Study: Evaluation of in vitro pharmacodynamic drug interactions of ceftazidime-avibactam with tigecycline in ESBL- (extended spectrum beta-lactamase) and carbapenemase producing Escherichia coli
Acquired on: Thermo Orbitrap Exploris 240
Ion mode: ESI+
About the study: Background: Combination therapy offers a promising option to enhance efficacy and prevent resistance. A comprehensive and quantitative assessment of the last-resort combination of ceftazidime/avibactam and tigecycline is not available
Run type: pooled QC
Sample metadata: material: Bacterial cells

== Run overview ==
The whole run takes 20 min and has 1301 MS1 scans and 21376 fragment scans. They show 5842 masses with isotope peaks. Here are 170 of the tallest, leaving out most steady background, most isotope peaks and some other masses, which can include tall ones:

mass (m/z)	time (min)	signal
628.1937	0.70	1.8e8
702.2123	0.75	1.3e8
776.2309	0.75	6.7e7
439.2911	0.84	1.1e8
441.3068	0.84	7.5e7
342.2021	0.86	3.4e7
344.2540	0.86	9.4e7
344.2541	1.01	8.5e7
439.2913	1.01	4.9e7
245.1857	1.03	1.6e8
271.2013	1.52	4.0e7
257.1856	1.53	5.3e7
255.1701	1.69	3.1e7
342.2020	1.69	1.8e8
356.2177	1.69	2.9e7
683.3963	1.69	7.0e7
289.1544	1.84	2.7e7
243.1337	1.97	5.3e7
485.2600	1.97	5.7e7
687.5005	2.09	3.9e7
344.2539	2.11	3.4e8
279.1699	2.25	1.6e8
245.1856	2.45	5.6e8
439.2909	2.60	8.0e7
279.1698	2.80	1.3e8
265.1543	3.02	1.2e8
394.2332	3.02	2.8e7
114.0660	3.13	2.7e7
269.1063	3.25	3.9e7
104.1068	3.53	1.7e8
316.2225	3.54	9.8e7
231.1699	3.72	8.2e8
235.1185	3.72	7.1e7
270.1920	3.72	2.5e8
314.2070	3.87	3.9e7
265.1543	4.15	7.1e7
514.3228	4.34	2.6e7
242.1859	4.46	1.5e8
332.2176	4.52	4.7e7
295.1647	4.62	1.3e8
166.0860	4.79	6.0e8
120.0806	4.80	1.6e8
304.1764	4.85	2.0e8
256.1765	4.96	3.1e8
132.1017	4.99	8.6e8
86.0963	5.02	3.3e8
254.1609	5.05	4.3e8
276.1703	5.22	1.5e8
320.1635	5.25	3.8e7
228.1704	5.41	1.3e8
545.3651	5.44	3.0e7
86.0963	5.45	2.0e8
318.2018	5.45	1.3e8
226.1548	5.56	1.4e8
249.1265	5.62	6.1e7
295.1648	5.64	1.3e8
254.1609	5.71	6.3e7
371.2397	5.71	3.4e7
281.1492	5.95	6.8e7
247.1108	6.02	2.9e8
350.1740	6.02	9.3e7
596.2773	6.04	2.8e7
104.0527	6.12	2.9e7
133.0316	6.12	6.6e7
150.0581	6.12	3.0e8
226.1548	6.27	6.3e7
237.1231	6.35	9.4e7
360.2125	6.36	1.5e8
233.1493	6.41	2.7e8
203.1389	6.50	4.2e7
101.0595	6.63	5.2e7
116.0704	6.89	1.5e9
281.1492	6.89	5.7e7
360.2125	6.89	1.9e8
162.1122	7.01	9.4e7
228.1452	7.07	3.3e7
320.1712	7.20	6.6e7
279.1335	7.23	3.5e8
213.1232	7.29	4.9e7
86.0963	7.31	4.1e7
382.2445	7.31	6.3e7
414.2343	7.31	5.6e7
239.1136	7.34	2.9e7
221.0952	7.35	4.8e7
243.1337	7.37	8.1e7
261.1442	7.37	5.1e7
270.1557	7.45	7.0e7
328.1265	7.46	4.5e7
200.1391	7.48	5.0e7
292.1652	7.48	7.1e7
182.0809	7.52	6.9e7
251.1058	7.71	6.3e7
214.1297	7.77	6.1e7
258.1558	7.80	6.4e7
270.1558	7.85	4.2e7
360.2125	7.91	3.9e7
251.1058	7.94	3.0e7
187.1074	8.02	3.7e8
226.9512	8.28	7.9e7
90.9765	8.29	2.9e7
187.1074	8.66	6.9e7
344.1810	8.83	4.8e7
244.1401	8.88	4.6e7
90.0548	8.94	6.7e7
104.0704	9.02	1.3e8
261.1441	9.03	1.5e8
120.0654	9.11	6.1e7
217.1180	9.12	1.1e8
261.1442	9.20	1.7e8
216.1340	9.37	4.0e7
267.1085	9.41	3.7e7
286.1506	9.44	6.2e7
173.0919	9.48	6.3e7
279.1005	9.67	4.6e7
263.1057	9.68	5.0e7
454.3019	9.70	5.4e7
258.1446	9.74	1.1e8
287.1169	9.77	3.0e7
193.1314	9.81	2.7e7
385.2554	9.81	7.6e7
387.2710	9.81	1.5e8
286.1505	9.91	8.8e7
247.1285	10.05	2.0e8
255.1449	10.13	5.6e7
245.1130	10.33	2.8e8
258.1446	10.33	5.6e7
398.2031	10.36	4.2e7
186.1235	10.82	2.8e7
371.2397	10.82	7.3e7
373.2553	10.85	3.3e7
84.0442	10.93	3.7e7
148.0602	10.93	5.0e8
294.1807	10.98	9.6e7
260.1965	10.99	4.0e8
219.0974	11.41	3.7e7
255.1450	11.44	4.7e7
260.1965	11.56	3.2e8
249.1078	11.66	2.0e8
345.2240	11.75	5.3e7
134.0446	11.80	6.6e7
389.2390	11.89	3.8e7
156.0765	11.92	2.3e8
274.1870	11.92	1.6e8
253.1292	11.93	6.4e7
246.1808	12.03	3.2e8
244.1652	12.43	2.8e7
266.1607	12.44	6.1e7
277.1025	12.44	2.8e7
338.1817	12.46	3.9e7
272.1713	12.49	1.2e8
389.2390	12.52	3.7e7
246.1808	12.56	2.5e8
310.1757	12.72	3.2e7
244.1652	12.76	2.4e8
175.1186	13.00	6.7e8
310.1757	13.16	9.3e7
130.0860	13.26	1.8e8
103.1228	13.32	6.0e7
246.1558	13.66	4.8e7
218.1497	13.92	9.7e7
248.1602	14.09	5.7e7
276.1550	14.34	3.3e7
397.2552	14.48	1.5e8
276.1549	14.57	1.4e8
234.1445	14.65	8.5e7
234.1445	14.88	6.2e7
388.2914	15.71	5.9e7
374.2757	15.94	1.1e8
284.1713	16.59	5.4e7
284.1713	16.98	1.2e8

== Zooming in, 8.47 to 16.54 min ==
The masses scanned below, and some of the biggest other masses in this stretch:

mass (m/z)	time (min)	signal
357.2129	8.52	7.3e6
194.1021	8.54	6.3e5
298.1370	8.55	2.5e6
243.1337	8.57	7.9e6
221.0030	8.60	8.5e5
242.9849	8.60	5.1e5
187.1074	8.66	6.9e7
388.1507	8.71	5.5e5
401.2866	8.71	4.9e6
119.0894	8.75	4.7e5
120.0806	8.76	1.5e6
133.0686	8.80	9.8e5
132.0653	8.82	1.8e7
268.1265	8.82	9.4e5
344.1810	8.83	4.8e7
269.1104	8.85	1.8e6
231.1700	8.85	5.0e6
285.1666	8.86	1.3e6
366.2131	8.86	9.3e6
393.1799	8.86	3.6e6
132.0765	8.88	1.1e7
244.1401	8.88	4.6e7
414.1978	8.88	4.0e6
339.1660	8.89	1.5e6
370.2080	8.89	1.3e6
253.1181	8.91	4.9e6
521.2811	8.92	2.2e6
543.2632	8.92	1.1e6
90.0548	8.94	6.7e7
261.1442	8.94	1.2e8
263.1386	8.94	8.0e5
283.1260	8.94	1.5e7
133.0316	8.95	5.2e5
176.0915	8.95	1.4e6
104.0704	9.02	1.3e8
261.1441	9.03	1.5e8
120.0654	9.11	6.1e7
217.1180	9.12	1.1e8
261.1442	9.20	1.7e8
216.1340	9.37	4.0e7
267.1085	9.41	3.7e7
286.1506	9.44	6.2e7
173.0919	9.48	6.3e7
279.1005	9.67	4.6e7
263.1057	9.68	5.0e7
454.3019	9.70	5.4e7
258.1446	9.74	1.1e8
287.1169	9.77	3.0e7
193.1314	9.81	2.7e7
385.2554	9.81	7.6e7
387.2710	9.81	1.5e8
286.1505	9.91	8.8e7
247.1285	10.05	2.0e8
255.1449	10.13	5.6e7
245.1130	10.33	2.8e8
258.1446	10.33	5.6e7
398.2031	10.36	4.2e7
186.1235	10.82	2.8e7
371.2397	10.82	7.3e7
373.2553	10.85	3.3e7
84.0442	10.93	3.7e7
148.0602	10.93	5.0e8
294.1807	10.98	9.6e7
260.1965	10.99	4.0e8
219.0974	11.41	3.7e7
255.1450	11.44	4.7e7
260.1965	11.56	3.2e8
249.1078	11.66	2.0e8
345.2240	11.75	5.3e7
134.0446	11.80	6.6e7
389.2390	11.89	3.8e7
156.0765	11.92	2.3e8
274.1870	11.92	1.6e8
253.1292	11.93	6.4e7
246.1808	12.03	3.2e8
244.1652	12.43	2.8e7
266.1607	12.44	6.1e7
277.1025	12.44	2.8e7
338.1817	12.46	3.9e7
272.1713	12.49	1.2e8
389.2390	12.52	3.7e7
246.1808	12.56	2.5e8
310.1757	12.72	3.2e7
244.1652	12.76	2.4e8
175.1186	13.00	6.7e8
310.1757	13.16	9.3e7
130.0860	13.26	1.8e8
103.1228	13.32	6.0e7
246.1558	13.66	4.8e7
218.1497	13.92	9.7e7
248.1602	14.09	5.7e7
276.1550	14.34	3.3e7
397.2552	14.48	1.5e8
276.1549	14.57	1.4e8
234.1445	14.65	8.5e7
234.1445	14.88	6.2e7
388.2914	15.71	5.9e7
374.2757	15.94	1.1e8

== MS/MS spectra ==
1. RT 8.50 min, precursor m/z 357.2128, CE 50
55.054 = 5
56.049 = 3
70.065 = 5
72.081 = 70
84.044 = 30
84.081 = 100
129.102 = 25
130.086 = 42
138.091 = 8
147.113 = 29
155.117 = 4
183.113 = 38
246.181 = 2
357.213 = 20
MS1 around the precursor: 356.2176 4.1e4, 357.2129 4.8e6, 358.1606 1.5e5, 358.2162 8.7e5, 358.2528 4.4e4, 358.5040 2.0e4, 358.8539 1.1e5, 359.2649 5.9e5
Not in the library, but it fragments like PyroGlu-Pro-Lys (NCCCCC(NC(=O)C1CCCN1C(=O)C1CCC(=O)N1)C(=O)O) offset by +2.0157 = +H2. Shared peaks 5, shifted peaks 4. Formula C16H28N4O5, [M+H]+. Likely change: two more hydrogens (a reduced form). The link is tentative.
Assigned peaks:
70.065 C4H8N+
72.081 C4H10N+
84.044 C4H6NO+
84.081 C5H10N+
129.102 C6H13N2O+
130.086 C6H12NO2+
147.113 C6H15N2O2+
183.113 C9H15N2O2+
246.181 C11H24N3O3+
357.213 C16H29N4O5+ precursor

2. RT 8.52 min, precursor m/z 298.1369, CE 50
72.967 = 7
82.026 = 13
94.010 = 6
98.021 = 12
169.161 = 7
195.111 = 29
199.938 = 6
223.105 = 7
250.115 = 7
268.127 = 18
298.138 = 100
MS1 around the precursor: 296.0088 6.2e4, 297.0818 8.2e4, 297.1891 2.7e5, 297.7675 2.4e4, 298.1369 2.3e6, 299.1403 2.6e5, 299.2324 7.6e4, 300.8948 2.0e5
Ion C11H21N3NaO5+, likely [M+Na]+ of C11H21N3O5; structure open.
Possible structures for C11H21N3O5 [M+Na]+ (probability):
Ser-Ile-Gly, CCC(C)C(NC(=O)C(N)CO)C(=O)NCC(=O)O: 8%
Ser-Leu-Gly, CC(C)CC(NC(=O)C(N)CO)C(=O)NCC(=O)O: 4%
none of these: 88%
Assigned peaks:
82.026 C2H5NNaO+
98.021 C2H5NNaO2+
195.111 C8H16N2NaO2+
223.105 C9H16N2NaO3+
250.115 C10H17N3NaO3+
268.127 C10H19N3NaO4+
298.138 C11H21N3NaO5+ precursor

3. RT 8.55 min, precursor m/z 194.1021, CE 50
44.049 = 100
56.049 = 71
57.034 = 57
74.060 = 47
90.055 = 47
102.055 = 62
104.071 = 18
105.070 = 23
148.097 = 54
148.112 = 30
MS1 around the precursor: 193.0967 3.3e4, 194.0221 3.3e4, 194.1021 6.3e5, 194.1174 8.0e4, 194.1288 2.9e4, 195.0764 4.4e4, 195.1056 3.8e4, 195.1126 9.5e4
Ion C7H16NO5+, likely [M+H]+ of C7H15NO5; structure open. Likely class: Carboxylic acids and derivatives.
Possible structures for C7H15NO5 [M+H]+ (probability):
CC(NCC(O)C(O)CO)C(=O)O: 32%
CC(NC(CO)(CO)CO)C(=O)O: 16%
CC(O)C(=O)NC(CO)(CO)CO: 4%
none of these: 48%
Assigned peaks:
44.049 C2H6N+
56.049 C3H6N+
57.034 C3H5O+
74.060 C3H8NO+
90.055 C3H8NO2+
102.055 C4H8NO2+
104.071 C4H10NO2+
148.097 C6H14NO3+

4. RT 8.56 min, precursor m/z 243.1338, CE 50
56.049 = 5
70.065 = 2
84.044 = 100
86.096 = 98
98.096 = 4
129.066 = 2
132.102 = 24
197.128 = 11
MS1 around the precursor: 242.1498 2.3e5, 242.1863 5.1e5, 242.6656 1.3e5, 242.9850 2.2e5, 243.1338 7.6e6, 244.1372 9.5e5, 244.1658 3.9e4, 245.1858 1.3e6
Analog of Pyroglutamylvaline (CC(C)C(NC(=O)C1CCC(=O)N1)C(=O)O); mass difference +14.0157, +CH2. 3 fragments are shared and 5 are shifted. That gives C11H18N2O4 ([M+H]+). Probably one more CH2 (methylated form or homolog); the site is not known. The scaffold is a hypothesis.
Assigned peaks:
56.049 C3H6N+
70.065 C4H8N+
84.044 C4H6NO+
86.096 C5H12N+
129.066 C5H9N2O2+
132.102 C6H14NO2+
197.128 C10H17N2O2+

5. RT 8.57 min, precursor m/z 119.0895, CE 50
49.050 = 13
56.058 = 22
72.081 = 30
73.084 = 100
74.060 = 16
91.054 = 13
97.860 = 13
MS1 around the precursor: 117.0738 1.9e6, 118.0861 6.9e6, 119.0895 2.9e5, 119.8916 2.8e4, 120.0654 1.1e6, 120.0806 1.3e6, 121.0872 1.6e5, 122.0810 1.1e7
Precursor loses CH2O2 to 73.084. No confident formula. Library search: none.

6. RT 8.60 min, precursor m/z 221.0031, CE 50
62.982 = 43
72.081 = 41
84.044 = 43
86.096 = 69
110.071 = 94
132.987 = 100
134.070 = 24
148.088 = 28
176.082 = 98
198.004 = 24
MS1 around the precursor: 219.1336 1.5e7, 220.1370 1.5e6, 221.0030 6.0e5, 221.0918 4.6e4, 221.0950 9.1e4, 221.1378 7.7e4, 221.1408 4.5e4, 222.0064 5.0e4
No confident formula. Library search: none.

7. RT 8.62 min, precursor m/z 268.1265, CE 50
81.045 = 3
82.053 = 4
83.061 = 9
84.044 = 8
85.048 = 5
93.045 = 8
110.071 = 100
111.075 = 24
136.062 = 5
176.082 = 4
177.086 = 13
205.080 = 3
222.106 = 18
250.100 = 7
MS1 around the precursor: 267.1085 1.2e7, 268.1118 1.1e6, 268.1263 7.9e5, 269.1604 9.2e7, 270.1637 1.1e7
Ion formula probably C10H19N3NaO4+. May be an in-source fragment. The spectrum may be mixed.
Assigned peaks:
83.061 C4H7N2+
84.044 C4H6NO+
93.045 C5H5N2+
110.071 C5H8N3+
176.082 C9H10N3O+

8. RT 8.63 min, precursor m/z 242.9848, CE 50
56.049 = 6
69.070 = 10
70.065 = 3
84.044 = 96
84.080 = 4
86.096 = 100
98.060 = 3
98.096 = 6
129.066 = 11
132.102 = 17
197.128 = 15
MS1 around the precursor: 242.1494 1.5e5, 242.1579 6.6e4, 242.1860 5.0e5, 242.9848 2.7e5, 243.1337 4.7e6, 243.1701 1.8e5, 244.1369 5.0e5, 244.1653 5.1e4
No confident formula. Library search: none. The spectrum may be mixed.

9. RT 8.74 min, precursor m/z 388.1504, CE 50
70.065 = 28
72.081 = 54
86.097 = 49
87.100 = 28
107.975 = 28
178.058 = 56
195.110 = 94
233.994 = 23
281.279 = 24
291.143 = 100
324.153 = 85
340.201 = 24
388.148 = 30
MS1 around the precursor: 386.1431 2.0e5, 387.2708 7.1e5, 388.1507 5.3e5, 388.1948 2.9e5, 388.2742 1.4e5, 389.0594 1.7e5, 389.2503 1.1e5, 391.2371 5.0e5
Small ions: 86.097 C5H12N+, 72.081 C4H10N+, 70.065 C4H8N+. Often a marker: 86.097 (leucine or isoleucine immonium), 70.065 (proline immonium); isomers are possible. No confident formula. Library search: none.

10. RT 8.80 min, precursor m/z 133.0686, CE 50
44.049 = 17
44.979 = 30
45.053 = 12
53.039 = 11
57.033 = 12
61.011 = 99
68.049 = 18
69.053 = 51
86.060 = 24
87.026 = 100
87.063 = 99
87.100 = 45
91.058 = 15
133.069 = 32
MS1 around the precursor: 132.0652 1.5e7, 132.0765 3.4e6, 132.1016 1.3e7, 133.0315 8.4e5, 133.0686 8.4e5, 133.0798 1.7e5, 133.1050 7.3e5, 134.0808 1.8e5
Ion formula C5H10NO3+; adduct and structure open. What was isolated is the M+1 isotope of that ion. The spectrum may be mixed.

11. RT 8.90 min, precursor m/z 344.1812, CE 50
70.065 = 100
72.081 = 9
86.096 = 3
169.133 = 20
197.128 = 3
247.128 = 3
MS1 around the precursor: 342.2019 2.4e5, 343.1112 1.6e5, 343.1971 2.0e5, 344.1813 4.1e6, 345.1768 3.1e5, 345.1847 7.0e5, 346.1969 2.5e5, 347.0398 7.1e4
[M+H]+ of C15H25N3O6; probably Pro-Val-Glu, CC(C)C(NC(=O)C1CCCN1)C(=O)NC(CCC(=O)O)C(=O)O or a near isomer.
Assigned peaks:
70.065 C4H8N+
72.081 C4H10N+
169.133 C9H17N2O+

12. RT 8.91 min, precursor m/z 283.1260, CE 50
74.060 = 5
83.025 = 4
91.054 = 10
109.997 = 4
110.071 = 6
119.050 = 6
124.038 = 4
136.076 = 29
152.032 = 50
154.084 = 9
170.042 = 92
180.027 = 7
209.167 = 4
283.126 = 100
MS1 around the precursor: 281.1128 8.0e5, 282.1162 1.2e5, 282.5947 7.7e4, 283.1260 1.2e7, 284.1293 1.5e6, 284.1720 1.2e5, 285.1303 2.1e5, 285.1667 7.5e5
Ion C11H20N2NaO5+, likely [M+Na]+ of C11H20N2O5; structure open. Likely class: Carboxylic acids and derivatives.
Possible structures for C11H20N2O5 [M+Na]+ (probability):
Isoleucylglutamate, CCC(C)C(N)C(=O)NC(CCC(=O)O)C(=O)O: 7%
Leu-Glu, CC(C)CC(N)C(=O)NC(CCC(=O)O)C(=O)O: 4%
none of these: 89%
Assigned peaks:
74.060 C3H8NO+
91.054 C7H7+
119.050 C8H7O+
136.076 C8H10NO+
152.032 C5H7NNaO3+
154.084 C6H13NNaO2+
170.042 C5H9NNaO4+
180.027 C6H7NNaO4+
283.126 C11H20N2NaO5+ precursor

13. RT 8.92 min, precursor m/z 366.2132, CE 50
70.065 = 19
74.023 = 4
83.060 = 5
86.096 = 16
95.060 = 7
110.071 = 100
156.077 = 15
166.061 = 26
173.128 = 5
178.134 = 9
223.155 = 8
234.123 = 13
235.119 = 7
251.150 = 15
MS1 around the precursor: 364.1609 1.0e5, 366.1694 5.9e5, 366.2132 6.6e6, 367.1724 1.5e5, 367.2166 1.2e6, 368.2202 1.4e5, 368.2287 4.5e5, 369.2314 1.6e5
Ion C17H28N5O4+, likely [M+H]+ of C17H27N5O4; structure open. Likely class: Carboxylic acids and derivatives.
Possible structures for C17H27N5O4 [M+H]+ (probability):
CC(C)CC(NC(=O)C(Cc1cnc[nH]1)NC(=O)C1CCCN1)C(=O)O: 29%
CCC(C)C(NC(=O)C(Cc1cnc[nH]1)NC(=O)C1CCCN1)C(=O)O: 14%
none of these: 57%
Assigned peaks:
70.065 C4H8N+
74.023 C2H4NO2+
83.060 C4H7N2+
86.096 C5H12N+
95.060 C5H7N2+
110.071 C5H8N3+
156.077 C6H10N3O2+
166.061 C7H8N3O2+
173.128 C8H17N2O2+
178.134 C10H16N3+
223.155 C11H19N4O+
234.123 C12H16N3O2+
235.119 C11H15N4O2+
251.150 C12H19N4O2+

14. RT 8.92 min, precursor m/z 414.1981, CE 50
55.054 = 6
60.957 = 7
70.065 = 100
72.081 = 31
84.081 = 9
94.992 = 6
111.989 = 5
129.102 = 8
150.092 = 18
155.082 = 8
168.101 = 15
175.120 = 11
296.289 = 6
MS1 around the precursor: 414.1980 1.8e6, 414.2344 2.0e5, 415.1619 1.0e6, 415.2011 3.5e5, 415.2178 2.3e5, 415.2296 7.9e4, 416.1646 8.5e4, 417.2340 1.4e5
Ion C17H28N5O7+, likely [M+H]+ of C17H27N5O7; structure open. Likely class: Polypeptides. A better scan would help confirm this.
Assigned peaks:
55.054 C4H7+
70.065 C4H8N+
72.081 C4H10N+
84.081 C5H10N+
129.102 C6H13N2O+
150.092 C9H12NO+
155.082 C7H11N2O2+
168.101 C9H14NO2+

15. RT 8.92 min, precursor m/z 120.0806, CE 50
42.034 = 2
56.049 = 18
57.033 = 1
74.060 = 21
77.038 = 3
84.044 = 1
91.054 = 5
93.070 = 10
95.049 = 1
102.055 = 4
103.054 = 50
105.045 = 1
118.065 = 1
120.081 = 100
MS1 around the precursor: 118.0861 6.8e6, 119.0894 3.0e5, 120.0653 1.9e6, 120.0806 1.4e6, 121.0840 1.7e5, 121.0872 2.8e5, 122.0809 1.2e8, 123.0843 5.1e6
Ion formula C8H10N+; adduct and structure open. May be an in-source fragment.
Assigned peaks:
56.049 C3H6N+
77.038 C6H5+
91.054 C7H7+
93.070 C7H9+
103.054 C8H7+
120.081 C8H10N+ precursor

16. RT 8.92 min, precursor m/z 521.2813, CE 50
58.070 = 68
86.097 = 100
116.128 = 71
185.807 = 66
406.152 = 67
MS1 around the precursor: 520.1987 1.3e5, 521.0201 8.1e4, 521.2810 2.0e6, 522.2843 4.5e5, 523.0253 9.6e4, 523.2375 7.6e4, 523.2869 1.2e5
Ion formula probably C22H41N4O10+. Another ion of the same compound would help confirm this. Some main peaks are unassigned, so the spectrum may be mixed.

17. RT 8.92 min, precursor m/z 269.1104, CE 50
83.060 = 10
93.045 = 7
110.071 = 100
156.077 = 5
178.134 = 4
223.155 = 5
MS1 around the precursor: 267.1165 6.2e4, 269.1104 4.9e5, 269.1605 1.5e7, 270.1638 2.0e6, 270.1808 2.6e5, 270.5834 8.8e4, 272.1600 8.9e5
Ion formula C10H18N2NaO5+; adduct and structure open. Another ion of the same compound would help confirm this. The spectrum may be mixed.

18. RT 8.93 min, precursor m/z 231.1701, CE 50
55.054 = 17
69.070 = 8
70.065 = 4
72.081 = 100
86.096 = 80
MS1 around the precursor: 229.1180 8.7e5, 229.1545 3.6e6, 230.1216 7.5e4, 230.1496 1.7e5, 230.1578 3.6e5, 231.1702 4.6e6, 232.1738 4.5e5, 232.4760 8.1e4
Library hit: ValylIsoleucine; C11H22N2O3; [M+H]+; CC(C)C(N)C(=O)NC(C(=O)O)C(C)CC. A positional isomer or stereoisomer could give the same spectrum. (Carboxylic acids and derivatives).
Assigned peaks:
55.054 C4H7+
70.065 C4H8N+
72.081 C4H10N+
86.096 C5H12N+

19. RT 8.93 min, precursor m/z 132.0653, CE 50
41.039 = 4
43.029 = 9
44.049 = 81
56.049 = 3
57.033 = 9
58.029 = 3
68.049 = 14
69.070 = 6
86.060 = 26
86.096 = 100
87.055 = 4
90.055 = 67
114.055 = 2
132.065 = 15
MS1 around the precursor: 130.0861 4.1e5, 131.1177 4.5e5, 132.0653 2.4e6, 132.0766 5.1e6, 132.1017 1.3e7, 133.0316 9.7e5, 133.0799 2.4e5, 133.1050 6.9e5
Ion formula C5H10NO3+; adduct and structure open. Likely class: Carboxylic acids and derivatives. The spectrum may be mixed.
Assigned peaks:
44.049 C2H6N+
57.033 C3H5O+
68.049 C4H6N+
86.060 C4H8NO+
90.055 C3H8NO2+
132.065 C5H10NO3+ precursor

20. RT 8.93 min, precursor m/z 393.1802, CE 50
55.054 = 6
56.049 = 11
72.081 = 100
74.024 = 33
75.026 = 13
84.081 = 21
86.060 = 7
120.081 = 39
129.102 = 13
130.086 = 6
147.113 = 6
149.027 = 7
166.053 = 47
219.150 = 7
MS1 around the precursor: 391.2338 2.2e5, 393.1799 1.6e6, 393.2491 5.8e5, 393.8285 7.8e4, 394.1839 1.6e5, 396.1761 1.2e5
Ion formula probably C15H29N4O6S+.
Assigned peaks:
55.054 C4H7+
56.049 C3H6N+
72.081 C4H10N+
74.024 C2H4NO2+
84.081 C5H10N+
86.060 C4H8NO+
120.081 C8H10N+
129.102 C6H13N2O+
130.086 C6H12NO2+
147.113 C6H15N2O2+
149.027 C5H9O3S+
166.053 C5H12NO3S+
219.150 C13H19N2O+

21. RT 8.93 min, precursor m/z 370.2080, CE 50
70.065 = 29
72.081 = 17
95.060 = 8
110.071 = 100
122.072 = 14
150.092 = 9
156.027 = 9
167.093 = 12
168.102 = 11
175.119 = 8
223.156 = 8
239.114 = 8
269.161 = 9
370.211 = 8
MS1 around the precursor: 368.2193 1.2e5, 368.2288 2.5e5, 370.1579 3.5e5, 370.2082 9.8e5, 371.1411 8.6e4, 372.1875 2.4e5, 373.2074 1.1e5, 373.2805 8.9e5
[M+H]+ of C16H27N5O5; a weak lead is CCC(C)C(N)C(=O)NC(Cc1cnc[nH]1)C(=O)NC(C(=O)O)C(C)O or something close to it.
Assigned peaks:
70.065 C4H8N+
72.081 C4H10N+
95.060 C5H7N2+
110.071 C5H8N3+
122.072 C6H8N3+
150.092 C9H12NO+
167.093 C7H11N4O+
168.102 C9H14NO2+
175.119 C6H15N4O2+
223.156 C11H19N4O+
239.114 C10H15N4O3+
269.161 C12H21N4O3+
370.211 C16H28N5O5+ precursor

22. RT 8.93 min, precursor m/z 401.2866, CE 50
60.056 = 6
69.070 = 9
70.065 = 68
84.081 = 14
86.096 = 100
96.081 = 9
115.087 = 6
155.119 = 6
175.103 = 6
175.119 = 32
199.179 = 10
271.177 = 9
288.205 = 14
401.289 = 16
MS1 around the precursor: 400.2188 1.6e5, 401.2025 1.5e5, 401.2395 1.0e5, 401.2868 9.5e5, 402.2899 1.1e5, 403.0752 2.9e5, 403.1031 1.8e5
[M+H]+ of C18H36N6O4: isoleucylleucylarginine, CCC(C)C(N)C(=O)NC(CC(C)C)C(=O)NC(CCCN=C(N)N)C(=O)O, or an isomer much like it. Likely class: Polypeptides.
Assigned peaks:
69.070 C5H9+
70.065 C4H8N+
84.081 C5H10N+
86.096 C5H12N+
96.081 C6H10N+
115.087 C5H11N2O+
155.119 C8H15N2O+
175.119 C6H15N4O2+
199.179 C11H23N2O+
271.177 C12H23N4O3+
401.289 C18H37N6O4+ precursor

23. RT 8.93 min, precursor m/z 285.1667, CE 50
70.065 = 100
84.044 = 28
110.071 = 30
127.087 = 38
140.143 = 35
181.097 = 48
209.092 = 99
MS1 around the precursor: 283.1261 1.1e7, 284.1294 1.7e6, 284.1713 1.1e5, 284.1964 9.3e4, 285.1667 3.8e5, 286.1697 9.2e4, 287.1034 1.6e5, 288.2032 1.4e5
Ion C11H21N6O3+, likely [M+H]+ of C11H20N6O3; structure open. Likely class: Carboxylic acids and derivatives. A better scan would help confirm this.
Possible structures for C11H20N6O3 [M+H]+ (probability):
N=C(N)NCCCC1NC(=O)C(CCC(N)=O)NC1=O (in silico): 12%
none of these: 88%
Assigned peaks:
70.065 C4H8N+
84.044 C4H6NO+
110.071 C5H8N3+
127.087 C6H11N2O+
181.097 C9H13N2O2+

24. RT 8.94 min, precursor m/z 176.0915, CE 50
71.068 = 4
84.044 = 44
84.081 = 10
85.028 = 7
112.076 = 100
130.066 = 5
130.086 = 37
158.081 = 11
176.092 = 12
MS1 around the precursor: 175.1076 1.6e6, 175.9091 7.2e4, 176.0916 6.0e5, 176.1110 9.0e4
Level 2: C7H13NO4 | [M+H]+ | CCNC(CCC(=O)O)C(=O)O.
Assigned peaks:
84.044 C4H6NO+
84.081 C5H10N+
85.028 C4H5O2+
112.076 C6H10NO+
130.086 C6H12NO2+
158.081 C7H12NO3+
176.092 C7H14NO4+ precursor

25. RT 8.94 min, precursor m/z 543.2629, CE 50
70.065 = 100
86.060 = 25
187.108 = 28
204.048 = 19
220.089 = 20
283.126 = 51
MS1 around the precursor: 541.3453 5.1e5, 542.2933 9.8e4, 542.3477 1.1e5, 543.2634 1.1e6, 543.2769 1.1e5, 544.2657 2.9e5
[2M+Na]+ of C11H20N2O5; probably Leu-Glu, CC(C)CC(N)C(=O)NC(CCC(=O)O)C(=O)O or a near isomer. Another ion of the same compound would help confirm this.
Assigned peaks:
70.065 C4H8N+
86.060 C4H8NO+
187.108 C8H15N2O3+
204.048 C5H11NNaO6+
220.089 C5H15N3NaO5+
283.126 C11H20N2NaO5+

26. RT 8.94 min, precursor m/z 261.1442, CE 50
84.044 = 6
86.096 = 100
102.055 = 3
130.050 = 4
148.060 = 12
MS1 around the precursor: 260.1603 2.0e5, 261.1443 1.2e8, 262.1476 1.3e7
Elutes with scan 12, and the two masses fit one molecule, C11H20N2O5, as [M+Na]+ there and [M+H]+ here. [M+H]+ of C11H20N2O5; probably Leu-Glu, CC(C)CC(N)C(=O)NC(CCC(=O)O)C(=O)O or a near isomer. Likely class: Carboxylic acids and derivatives.
Assigned peaks:
84.044 C4H6NO+
86.096 C5H12N+
130.050 C5H8NO3+
148.060 C5H10NO4+

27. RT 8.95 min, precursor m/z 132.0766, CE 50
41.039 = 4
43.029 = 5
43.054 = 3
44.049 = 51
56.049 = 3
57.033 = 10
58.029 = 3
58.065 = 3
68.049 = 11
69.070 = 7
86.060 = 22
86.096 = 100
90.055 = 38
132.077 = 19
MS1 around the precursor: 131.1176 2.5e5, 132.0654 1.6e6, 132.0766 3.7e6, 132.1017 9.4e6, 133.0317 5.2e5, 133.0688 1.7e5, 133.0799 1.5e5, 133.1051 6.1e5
Ion formula C4H10N3O2+; adduct and structure open. The spectrum may be mixed.

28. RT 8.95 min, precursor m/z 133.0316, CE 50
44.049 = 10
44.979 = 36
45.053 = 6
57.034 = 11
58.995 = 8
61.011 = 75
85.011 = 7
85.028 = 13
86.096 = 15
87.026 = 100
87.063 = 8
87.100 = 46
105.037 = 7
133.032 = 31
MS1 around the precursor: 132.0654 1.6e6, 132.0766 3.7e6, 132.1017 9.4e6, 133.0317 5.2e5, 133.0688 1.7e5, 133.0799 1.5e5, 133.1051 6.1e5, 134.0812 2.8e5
Precursor loses CH2O2 to 87.026. Small ions: 85.028 C4H5O2+, 57.034 C3H5O+. No confident formula. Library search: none. The spectrum may be mixed.

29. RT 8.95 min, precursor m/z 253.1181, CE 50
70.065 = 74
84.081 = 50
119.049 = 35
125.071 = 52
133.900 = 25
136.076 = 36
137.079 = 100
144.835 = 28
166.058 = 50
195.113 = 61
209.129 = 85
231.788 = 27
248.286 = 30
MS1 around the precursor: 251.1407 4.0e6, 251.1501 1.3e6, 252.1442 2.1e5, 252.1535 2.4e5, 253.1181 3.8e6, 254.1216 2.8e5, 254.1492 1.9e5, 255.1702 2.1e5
Ion C12H17N2O4+, likely [M+H]+ of C12H16N2O4; structure open.
Possible structures for C12H16N2O4 [M+H]+ (probability):
CC(N)C(=O)NC(Cc1ccc(O)cc1)C(=O)O: 40%
H-Beta-Ala-Tyr-OH, NCCC(=O)NC(Cc1ccc(O)cc1)C(=O)O: 3%
none of these: 57%
Assigned peaks:
70.065 C4H8N+
84.081 C5H10N+
119.049 C8H7O+
125.071 C6H9N2O+
136.076 C8H10NO+
195.113 C10H15N2O2+
209.129 C11H17N2O2+

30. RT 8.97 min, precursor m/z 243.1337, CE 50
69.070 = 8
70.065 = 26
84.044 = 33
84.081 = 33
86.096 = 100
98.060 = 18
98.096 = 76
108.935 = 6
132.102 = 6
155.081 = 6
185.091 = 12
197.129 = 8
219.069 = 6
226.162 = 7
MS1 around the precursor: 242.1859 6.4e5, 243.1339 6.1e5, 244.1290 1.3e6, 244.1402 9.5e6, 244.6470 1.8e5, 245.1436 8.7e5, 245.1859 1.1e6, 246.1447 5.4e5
Ion formula C11H19N2O4+; adduct and structure open. A better scan would help confirm this.
Assigned peaks:
69.070 C5H9+
70.065 C4H8N+
84.044 C4H6NO+
84.081 C5H10N+
86.096 C5H12N+
98.060 C5H8NO+
98.096 C6H12N+
132.102 C6H14NO2+
155.081 C7H11N2O2+
185.091 C8H13N2O3+
197.129 C10H17N2O2+

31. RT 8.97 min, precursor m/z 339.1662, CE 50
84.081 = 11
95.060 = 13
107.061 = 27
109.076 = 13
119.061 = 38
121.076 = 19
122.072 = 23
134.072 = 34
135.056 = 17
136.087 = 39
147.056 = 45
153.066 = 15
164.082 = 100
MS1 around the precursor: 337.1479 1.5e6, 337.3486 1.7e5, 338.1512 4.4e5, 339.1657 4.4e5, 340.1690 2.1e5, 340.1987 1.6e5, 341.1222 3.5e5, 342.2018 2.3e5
Precursor loses C8H13NO5 to 136.087. Small ions: 121.076 C7H9N2+, 119.061 C7H7N2+, 109.076 C6H9N2+, 107.061 C6H7N2+, 95.060 C5H7N2+, 84.081 C5H10N+. No confident formula. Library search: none.

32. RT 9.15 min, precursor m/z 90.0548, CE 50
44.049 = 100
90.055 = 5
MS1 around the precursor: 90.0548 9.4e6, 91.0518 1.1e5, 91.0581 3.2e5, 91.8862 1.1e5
Ion C3H8NO2+, likely [M+H]+ of C3H7NO2; structure open. A better scan would help confirm this.
Possible structures for C3H7NO2 [M+H]+ (probability):
Alanine, CC(N)C(=O)O: 46%
Sarcosine, CNCC(=O)O: 12%
none of these: 42%
Assigned peaks:
44.049 C2H6N+
90.055 C3H8NO2+ precursor

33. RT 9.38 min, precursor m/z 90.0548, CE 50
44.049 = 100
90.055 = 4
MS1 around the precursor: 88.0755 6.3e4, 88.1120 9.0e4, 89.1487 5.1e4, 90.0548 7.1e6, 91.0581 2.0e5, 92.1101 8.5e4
Ion C3H8NO2+, likely [M+H]+ of C3H7NO2; structure open. A better scan would help confirm this.
Possible structures for C3H7NO2 [M+H]+ (probability):
Sarcosine, CNCC(=O)O: 33%
none of these: 67%
Assigned peaks:
44.049 C2H6N+
90.055 C3H8NO2+ precursor

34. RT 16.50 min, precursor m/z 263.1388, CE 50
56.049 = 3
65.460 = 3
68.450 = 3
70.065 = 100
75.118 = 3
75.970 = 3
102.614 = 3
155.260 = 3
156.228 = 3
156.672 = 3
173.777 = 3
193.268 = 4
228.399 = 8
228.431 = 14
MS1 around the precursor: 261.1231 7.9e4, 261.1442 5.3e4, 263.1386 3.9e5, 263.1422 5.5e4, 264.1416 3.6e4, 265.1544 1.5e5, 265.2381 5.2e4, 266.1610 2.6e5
Ion C14H19N2O3+, likely [M+H]+ of C14H18N2O3; structure open. A better scan would help confirm this.
Assigned peaks:
70.065 C4H8N+

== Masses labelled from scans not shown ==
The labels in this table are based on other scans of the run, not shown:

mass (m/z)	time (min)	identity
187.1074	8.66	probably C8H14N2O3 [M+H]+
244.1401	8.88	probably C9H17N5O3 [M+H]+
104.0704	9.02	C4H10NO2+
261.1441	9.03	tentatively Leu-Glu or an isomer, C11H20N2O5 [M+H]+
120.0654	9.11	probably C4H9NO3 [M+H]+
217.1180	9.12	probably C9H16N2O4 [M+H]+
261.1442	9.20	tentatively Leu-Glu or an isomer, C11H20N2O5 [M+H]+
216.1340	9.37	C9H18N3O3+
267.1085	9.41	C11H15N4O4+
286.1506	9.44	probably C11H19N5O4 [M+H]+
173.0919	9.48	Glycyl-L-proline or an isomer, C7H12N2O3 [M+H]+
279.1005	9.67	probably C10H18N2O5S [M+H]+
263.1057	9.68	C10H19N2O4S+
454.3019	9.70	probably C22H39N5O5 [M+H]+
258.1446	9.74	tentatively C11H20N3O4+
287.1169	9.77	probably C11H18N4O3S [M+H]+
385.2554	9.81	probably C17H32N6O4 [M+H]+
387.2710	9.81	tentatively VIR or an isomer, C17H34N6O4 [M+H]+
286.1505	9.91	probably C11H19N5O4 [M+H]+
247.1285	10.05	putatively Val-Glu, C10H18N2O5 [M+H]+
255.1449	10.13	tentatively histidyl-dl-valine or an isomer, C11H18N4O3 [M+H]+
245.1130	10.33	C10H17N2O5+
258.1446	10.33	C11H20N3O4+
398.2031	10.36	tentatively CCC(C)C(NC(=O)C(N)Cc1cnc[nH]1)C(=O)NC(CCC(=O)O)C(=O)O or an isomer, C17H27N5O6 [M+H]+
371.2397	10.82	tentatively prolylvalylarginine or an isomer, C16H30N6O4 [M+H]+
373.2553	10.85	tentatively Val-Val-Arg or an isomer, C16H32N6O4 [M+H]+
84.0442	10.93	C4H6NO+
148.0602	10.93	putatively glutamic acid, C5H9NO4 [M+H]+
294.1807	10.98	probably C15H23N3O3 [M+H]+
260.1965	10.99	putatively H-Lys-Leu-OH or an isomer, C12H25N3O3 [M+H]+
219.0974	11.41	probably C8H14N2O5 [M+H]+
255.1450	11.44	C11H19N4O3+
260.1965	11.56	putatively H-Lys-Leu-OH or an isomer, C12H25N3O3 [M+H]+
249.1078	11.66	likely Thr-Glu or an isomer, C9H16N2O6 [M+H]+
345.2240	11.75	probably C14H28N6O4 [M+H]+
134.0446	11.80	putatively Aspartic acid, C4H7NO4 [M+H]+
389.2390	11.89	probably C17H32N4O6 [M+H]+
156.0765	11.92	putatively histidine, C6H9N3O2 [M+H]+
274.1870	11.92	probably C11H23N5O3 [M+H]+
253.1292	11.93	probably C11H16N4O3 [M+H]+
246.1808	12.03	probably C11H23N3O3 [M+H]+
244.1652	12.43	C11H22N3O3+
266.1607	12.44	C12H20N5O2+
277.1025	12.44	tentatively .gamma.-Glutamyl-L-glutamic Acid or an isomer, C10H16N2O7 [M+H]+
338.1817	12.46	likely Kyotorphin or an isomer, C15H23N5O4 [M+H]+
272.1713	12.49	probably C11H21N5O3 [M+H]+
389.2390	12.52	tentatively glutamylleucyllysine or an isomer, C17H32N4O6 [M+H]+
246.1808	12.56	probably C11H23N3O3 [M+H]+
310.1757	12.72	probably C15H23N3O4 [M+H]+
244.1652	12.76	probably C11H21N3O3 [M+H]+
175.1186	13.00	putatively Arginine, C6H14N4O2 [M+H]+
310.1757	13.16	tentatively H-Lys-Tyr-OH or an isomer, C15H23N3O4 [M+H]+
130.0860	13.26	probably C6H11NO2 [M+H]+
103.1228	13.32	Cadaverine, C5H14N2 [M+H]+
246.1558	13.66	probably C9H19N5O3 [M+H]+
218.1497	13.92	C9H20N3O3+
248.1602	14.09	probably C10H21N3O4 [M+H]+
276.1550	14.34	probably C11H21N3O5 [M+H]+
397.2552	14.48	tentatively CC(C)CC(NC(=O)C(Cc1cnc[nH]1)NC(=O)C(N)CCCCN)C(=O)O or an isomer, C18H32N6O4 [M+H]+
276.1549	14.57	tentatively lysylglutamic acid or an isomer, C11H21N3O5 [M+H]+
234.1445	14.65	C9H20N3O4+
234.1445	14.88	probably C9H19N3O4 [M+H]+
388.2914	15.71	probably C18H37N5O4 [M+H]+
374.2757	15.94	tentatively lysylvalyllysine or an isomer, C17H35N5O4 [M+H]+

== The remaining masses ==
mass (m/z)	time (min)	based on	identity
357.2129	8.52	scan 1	probably C16H28N4O5 [M+H]+
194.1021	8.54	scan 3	probably C7H15NO5 [M+H]+
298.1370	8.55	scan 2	probably C11H21N3O5 [M+Na]+
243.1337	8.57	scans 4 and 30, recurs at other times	probably C11H18N2O4 [M+H]+ (perhaps background, or a peak's tail)
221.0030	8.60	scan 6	unknown
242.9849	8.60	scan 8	unknown
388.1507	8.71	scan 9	unknown
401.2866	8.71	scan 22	isoleucylleucylarginine or an isomer, C18H36N6O4 [M+H]+
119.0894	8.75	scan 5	unknown
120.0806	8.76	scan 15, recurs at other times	C8H10N+ (perhaps background, or a peak's tail)
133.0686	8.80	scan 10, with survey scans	probably an isotope peak of 132.0653
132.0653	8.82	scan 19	C5H10NO3+ (the spectrum may be mixed)
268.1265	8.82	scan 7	tentatively C10H19N3NaO4+ (the spectrum may be mixed)
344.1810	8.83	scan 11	likely Pro-Val-Glu or an isomer, C15H25N3O6 [M+H]+
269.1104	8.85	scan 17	probably C10H18N2NaO5+ (the spectrum may be mixed)
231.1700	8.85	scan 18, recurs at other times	putatively ValylIsoleucine or an isomer, C11H22N2O3 [M+H]+ (perhaps background, or a peak's tail)
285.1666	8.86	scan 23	probably C11H20N6O3 [M+H]+
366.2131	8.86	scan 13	probably C17H27N5O4 [M+H]+
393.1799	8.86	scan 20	tentatively C15H29N4O6S+
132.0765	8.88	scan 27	probably C4H10N3O2+ (the spectrum may be mixed)
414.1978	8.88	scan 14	probably C17H27N5O7 [M+H]+
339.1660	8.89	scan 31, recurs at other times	unknown (perhaps background, or a peak's tail)
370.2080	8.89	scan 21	tentatively CCC(C)C(N)C(=O)NC(Cc1cnc[nH]1)C(=O)NC(C(=O)O)C(C)O or an isomer, C16H27N5O5 [M+H]+
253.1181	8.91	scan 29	probably C12H16N2O4 [M+H]+
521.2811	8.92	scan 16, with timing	probably [2M+H]+ of the molecule that gives 261.1442 (likely Leu-Glu or an isomer)
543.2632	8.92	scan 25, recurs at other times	likely Leu-Glu or an isomer, C11H20N2O5 [2M+Na]+ (perhaps background, or a peak's tail)
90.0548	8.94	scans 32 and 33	probably C3H7NO2 [M+H]+
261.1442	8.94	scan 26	likely Leu-Glu or an isomer, C11H20N2O5 [M+H]+
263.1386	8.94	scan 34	probably C14H18N2O3 [M+H]+
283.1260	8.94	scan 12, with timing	probably [M+Na]+ of the molecule that gives 261.1442 (likely Leu-Glu or an isomer)
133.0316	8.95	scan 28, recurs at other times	unknown (perhaps background, or a peak's tail)
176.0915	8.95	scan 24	putatively CCNC(CCC(=O)O)C(=O)O, C7H13NO4 [M+H]+
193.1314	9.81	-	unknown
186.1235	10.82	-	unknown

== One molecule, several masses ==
- At 8.94 min, 3 masses probably come from one molecule, likely Leu-Glu or an isomer (C11H20N2O5): 261.1442 [M+H]+, 283.1260 [M+Na]+ and 521.2811 [2M+H]+.